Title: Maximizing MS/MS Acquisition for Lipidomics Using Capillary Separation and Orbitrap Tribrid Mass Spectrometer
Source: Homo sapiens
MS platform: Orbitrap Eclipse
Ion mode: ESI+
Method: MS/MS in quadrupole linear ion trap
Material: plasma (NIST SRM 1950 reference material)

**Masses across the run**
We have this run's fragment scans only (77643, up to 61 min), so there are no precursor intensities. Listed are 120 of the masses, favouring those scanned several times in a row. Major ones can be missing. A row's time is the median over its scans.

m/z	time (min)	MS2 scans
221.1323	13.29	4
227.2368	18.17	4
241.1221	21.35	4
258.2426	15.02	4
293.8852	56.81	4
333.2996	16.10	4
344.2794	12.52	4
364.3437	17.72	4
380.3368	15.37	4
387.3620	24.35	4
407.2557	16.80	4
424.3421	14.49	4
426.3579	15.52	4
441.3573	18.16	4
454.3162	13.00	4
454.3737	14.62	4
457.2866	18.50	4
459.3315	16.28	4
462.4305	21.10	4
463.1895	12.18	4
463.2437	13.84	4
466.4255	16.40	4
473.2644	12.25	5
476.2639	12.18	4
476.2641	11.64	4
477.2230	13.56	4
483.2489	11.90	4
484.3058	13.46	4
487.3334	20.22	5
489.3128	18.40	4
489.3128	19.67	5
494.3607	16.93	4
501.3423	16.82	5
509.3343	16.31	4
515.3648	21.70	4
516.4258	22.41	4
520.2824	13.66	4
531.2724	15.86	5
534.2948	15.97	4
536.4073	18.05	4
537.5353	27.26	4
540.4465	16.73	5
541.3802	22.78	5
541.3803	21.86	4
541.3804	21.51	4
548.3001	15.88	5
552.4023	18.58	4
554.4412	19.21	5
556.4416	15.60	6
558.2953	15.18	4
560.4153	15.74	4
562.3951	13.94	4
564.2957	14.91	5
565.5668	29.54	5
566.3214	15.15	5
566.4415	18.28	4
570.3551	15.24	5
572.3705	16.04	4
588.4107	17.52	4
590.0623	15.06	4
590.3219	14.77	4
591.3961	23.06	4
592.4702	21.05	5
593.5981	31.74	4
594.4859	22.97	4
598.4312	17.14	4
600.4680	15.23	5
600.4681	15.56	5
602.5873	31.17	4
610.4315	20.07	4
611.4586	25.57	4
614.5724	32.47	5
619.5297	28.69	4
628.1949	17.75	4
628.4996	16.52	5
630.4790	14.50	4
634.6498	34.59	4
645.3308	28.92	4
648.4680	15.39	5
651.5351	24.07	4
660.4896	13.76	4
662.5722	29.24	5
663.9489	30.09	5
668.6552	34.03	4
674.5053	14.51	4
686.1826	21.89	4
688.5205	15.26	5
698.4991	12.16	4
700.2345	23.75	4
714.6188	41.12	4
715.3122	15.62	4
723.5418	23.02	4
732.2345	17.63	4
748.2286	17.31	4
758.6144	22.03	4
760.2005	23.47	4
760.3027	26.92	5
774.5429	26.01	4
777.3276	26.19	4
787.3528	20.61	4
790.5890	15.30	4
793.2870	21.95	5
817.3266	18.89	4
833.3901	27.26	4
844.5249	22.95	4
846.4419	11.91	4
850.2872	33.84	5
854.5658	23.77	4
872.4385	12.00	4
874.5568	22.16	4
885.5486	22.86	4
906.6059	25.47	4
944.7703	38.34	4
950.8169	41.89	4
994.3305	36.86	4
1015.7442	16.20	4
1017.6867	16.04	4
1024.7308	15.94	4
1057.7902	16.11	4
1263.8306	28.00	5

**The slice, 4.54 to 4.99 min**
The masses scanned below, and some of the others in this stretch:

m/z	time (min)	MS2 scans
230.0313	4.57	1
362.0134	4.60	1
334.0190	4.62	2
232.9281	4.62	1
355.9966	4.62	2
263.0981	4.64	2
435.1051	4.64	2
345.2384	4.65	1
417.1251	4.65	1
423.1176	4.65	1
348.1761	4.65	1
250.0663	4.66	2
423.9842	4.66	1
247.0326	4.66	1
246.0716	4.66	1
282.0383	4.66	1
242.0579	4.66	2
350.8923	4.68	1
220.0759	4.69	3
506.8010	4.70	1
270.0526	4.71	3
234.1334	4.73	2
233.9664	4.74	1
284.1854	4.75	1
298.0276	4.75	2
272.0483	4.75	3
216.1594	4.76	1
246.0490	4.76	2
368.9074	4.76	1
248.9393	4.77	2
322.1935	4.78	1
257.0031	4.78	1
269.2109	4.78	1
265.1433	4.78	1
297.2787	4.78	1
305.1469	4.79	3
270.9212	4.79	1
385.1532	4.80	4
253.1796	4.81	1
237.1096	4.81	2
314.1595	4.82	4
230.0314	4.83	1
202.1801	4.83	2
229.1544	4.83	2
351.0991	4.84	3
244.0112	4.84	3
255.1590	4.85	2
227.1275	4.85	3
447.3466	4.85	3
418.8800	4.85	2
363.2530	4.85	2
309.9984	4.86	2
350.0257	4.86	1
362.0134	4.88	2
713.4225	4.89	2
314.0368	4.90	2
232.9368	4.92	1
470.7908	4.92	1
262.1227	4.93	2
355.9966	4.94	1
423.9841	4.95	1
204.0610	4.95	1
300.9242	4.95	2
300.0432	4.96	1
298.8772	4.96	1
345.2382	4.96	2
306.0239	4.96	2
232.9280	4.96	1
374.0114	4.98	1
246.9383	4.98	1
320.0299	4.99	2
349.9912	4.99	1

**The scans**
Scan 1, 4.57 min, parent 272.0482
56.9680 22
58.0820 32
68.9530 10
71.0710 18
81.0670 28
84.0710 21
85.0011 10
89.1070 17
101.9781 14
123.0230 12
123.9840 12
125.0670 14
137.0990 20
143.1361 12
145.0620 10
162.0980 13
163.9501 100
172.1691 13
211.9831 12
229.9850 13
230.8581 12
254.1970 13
No annotation.

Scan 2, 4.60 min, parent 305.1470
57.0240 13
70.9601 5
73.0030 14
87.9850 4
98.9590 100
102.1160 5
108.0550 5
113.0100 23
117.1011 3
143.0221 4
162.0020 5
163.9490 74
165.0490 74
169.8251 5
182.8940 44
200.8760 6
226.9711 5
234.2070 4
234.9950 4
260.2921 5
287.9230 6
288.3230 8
Tentative composition C14H22N2NaO4+. This ion alone may not settle the call. Much of the strong signal is not assigned to this ion.

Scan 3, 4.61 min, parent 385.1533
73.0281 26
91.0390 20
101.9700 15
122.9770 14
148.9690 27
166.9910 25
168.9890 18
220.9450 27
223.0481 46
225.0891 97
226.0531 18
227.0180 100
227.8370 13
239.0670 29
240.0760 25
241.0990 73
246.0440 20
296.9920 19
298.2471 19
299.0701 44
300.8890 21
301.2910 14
Unknown.

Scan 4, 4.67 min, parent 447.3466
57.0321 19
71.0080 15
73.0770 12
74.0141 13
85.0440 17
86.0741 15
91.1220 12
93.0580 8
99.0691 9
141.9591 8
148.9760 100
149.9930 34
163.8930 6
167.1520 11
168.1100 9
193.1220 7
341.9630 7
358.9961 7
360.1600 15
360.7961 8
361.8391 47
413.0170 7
Tentative composition C28H47O4+. Much of the strong signal is not assigned to this ion.

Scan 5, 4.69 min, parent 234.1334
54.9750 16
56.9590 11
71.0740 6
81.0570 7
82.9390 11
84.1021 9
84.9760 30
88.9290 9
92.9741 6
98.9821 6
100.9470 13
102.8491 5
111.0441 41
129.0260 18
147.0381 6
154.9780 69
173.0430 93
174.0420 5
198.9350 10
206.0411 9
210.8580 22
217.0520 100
Tentative composition C10H20NO5+. A better scan would help confirm this. Much of the strong signal is not assigned to this ion.

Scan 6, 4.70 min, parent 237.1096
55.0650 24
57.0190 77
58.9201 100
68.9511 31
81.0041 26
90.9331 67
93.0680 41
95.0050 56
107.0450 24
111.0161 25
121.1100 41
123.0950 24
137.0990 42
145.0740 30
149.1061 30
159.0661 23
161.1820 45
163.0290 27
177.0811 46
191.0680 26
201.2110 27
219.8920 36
Neutral losses: C2H6O to 191.0680.

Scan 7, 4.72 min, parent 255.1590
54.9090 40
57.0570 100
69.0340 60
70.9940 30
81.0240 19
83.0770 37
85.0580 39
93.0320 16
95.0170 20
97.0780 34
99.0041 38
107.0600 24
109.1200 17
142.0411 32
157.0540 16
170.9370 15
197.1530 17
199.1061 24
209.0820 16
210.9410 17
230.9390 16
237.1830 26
Not annotated.

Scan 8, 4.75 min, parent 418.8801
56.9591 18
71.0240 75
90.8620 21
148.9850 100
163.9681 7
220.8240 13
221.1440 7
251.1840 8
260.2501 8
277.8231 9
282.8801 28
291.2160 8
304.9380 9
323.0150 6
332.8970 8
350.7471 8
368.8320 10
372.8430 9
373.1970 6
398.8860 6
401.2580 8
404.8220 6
Likely inorganic or metal-containing ion. Confidence 0.65.

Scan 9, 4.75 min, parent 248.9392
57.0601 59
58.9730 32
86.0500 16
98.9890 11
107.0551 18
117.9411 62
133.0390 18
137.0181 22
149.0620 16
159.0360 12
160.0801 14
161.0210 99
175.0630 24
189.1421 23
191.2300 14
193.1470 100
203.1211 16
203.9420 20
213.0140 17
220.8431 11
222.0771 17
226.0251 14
No annotation.

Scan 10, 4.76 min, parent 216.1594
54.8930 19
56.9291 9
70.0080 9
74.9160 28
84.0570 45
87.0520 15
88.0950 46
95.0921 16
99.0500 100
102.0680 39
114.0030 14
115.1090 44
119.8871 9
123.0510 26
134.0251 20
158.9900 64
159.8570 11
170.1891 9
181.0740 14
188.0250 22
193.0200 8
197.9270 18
Tentative composition C11H22NO3+. Much of the strong signal is not assigned to this ion.

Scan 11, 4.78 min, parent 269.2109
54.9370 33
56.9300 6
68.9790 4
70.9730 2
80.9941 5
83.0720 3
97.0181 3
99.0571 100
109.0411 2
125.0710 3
Tentative composition C16H29O3+. This ion alone may not settle the call. Much of the strong signal is not assigned to this ion.

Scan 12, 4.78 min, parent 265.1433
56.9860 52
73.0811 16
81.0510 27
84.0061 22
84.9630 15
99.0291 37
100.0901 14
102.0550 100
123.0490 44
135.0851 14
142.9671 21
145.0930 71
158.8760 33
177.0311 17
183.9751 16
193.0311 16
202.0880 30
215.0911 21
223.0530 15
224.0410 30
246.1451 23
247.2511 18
No annotation.

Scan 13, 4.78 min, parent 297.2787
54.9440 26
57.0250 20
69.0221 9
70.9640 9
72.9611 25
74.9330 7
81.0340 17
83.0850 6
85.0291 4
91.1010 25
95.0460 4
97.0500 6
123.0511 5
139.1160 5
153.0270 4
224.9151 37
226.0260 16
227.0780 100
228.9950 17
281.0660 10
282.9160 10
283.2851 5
Fragment formulas: 85.0291 C4H5O2+, 83.0850 C6H11+, 81.0340 C5H5O+. Tentative composition C19H37O2+. Much of the strong signal is not assigned to this ion.

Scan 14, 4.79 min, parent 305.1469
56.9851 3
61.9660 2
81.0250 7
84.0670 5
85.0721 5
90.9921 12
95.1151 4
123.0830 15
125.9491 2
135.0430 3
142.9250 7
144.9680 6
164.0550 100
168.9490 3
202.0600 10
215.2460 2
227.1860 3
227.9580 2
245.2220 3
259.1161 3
Ion formula C14H22N2NaO4+; adduct and structure open. A better scan would help confirm this. Confidence 0.95.

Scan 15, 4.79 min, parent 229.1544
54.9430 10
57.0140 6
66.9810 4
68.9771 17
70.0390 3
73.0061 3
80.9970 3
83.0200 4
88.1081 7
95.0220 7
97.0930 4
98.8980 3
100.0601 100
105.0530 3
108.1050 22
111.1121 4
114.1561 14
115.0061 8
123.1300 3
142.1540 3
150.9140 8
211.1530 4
Tentative composition C11H21N2O3+. A better scan would help confirm this. Much of the strong signal is not assigned to this ion.

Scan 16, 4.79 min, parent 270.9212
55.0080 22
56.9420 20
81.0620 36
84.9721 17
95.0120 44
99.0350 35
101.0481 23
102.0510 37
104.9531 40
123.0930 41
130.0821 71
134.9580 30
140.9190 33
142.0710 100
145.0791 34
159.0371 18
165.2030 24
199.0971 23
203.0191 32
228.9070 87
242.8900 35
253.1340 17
Neutral losses: C2H4 to 242.8900.

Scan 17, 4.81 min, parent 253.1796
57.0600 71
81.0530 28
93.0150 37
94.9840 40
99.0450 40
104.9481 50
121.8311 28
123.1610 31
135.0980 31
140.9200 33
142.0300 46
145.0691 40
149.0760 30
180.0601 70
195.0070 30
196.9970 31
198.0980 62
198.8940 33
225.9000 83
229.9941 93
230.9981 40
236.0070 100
No annotation.

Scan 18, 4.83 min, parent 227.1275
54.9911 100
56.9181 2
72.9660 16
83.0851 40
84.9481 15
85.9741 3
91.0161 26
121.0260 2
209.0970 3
Ion formula C12H19O4+; adduct and structure open. A better scan would help confirm this. Much of the strong signal is not assigned to this ion.

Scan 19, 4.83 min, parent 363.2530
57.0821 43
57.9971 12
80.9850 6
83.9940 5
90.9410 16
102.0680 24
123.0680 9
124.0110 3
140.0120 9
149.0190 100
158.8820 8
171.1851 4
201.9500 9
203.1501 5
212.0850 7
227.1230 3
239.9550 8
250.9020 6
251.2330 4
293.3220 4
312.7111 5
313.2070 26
Tentative composition C22H35O4+. Much of the strong signal is not assigned to this ion.

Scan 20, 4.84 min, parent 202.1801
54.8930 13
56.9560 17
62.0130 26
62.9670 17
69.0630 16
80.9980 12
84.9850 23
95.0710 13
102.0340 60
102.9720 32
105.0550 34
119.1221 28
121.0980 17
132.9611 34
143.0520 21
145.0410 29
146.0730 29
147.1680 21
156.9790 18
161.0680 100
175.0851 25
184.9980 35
Tentative composition C11H24NO2+. Much of the strong signal is not assigned to this ion.

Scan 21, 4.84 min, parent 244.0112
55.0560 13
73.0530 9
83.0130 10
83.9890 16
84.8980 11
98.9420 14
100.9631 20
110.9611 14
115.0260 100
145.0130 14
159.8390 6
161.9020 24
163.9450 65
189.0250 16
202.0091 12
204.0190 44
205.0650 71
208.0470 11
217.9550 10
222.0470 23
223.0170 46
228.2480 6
No annotation.

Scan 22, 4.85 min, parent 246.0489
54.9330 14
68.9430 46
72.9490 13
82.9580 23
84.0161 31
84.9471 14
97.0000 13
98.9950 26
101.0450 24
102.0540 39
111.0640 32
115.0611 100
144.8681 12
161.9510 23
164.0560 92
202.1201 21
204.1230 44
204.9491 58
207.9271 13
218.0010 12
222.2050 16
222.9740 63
No confident match or formula.

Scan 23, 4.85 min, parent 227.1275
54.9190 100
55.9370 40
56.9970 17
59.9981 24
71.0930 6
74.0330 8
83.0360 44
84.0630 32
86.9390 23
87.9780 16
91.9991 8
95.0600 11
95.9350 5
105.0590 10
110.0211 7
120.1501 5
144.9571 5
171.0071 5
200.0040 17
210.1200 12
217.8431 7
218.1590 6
Tentative composition C12H19O4+. A better scan would help confirm this. Much of the strong signal is not assigned to this ion.

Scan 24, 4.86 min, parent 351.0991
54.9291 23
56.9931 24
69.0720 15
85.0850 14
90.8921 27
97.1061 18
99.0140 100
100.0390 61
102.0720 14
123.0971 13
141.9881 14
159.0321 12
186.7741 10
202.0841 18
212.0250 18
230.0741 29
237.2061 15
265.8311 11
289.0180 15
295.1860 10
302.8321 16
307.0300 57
Unassigned.

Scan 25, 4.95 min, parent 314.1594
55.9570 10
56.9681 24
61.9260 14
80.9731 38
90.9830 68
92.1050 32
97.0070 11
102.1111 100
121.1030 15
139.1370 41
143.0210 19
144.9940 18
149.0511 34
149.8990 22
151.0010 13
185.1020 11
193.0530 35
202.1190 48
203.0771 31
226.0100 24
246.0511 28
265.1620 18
Tentative composition C15H24NO6+. A better scan would help confirm this. Much of the strong signal is not assigned to this ion.

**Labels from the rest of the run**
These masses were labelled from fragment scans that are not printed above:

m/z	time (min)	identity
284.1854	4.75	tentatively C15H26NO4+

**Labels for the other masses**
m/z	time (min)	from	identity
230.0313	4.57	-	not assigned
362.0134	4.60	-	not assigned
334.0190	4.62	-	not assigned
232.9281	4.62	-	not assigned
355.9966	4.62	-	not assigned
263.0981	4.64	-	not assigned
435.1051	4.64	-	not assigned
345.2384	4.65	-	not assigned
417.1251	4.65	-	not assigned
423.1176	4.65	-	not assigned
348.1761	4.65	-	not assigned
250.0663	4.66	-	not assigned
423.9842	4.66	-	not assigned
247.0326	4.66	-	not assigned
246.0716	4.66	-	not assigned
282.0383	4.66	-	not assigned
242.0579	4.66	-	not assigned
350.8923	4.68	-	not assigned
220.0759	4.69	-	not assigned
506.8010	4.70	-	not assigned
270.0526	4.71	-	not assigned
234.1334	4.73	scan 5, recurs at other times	tentatively C10H20NO5+ (the spectrum may be mixed) (perhaps background, or a peak's tail)
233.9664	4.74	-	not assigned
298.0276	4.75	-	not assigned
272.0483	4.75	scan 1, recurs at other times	not assigned (perhaps background, or a peak's tail)
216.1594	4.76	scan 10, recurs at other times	tentatively C11H22NO3+ (the spectrum may be mixed) (perhaps background, or a peak's tail)
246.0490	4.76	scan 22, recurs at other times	not assigned (perhaps background, or a peak's tail)
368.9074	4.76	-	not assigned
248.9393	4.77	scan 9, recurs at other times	not assigned (perhaps background, or a peak's tail)
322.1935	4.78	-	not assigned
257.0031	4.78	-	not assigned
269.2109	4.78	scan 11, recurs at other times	tentatively C16H29O3+ (the spectrum may be mixed) (perhaps background, or a peak's tail)
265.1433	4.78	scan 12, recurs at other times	not assigned (perhaps background, or a peak's tail)
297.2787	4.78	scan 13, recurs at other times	tentatively C19H37O2+ (the spectrum may be mixed) (perhaps background, or a peak's tail)
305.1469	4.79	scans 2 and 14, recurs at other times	tentatively C14H22N2NaO4+ (the spectrum may be mixed) (perhaps background, or a peak's tail)
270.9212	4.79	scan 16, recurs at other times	not assigned (perhaps background, or a peak's tail)
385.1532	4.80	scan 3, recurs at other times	not assigned (perhaps background, or a peak's tail)
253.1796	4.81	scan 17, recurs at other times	not assigned (perhaps background, or a peak's tail)
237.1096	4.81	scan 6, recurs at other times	not assigned (perhaps background, or a peak's tail)
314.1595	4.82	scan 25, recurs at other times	tentatively C15H24NO6+ (the spectrum may be mixed) (perhaps background, or a peak's tail)
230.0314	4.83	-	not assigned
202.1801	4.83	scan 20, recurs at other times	tentatively C11H24NO2+ (the spectrum may be mixed) (perhaps background, or a peak's tail)
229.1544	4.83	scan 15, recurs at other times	tentatively C11H21N2O3+ (the spectrum may be mixed) (perhaps background, or a peak's tail)
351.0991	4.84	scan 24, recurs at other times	not assigned (perhaps background, or a peak's tail)
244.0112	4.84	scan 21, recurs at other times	not assigned (perhaps background, or a peak's tail)
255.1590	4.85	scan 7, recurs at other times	not assigned (perhaps background, or a peak's tail)
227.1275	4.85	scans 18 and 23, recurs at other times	probably C12H19O4+ (the spectrum may be mixed) (perhaps background, or a peak's tail)
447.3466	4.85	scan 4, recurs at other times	tentatively C28H47O4+ (the spectrum may be mixed) (perhaps background, or a peak's tail)
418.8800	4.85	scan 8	probably an inorganic or metal-containing ion
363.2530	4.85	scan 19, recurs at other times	tentatively C22H35O4+ (the spectrum may be mixed) (perhaps background, or a peak's tail)
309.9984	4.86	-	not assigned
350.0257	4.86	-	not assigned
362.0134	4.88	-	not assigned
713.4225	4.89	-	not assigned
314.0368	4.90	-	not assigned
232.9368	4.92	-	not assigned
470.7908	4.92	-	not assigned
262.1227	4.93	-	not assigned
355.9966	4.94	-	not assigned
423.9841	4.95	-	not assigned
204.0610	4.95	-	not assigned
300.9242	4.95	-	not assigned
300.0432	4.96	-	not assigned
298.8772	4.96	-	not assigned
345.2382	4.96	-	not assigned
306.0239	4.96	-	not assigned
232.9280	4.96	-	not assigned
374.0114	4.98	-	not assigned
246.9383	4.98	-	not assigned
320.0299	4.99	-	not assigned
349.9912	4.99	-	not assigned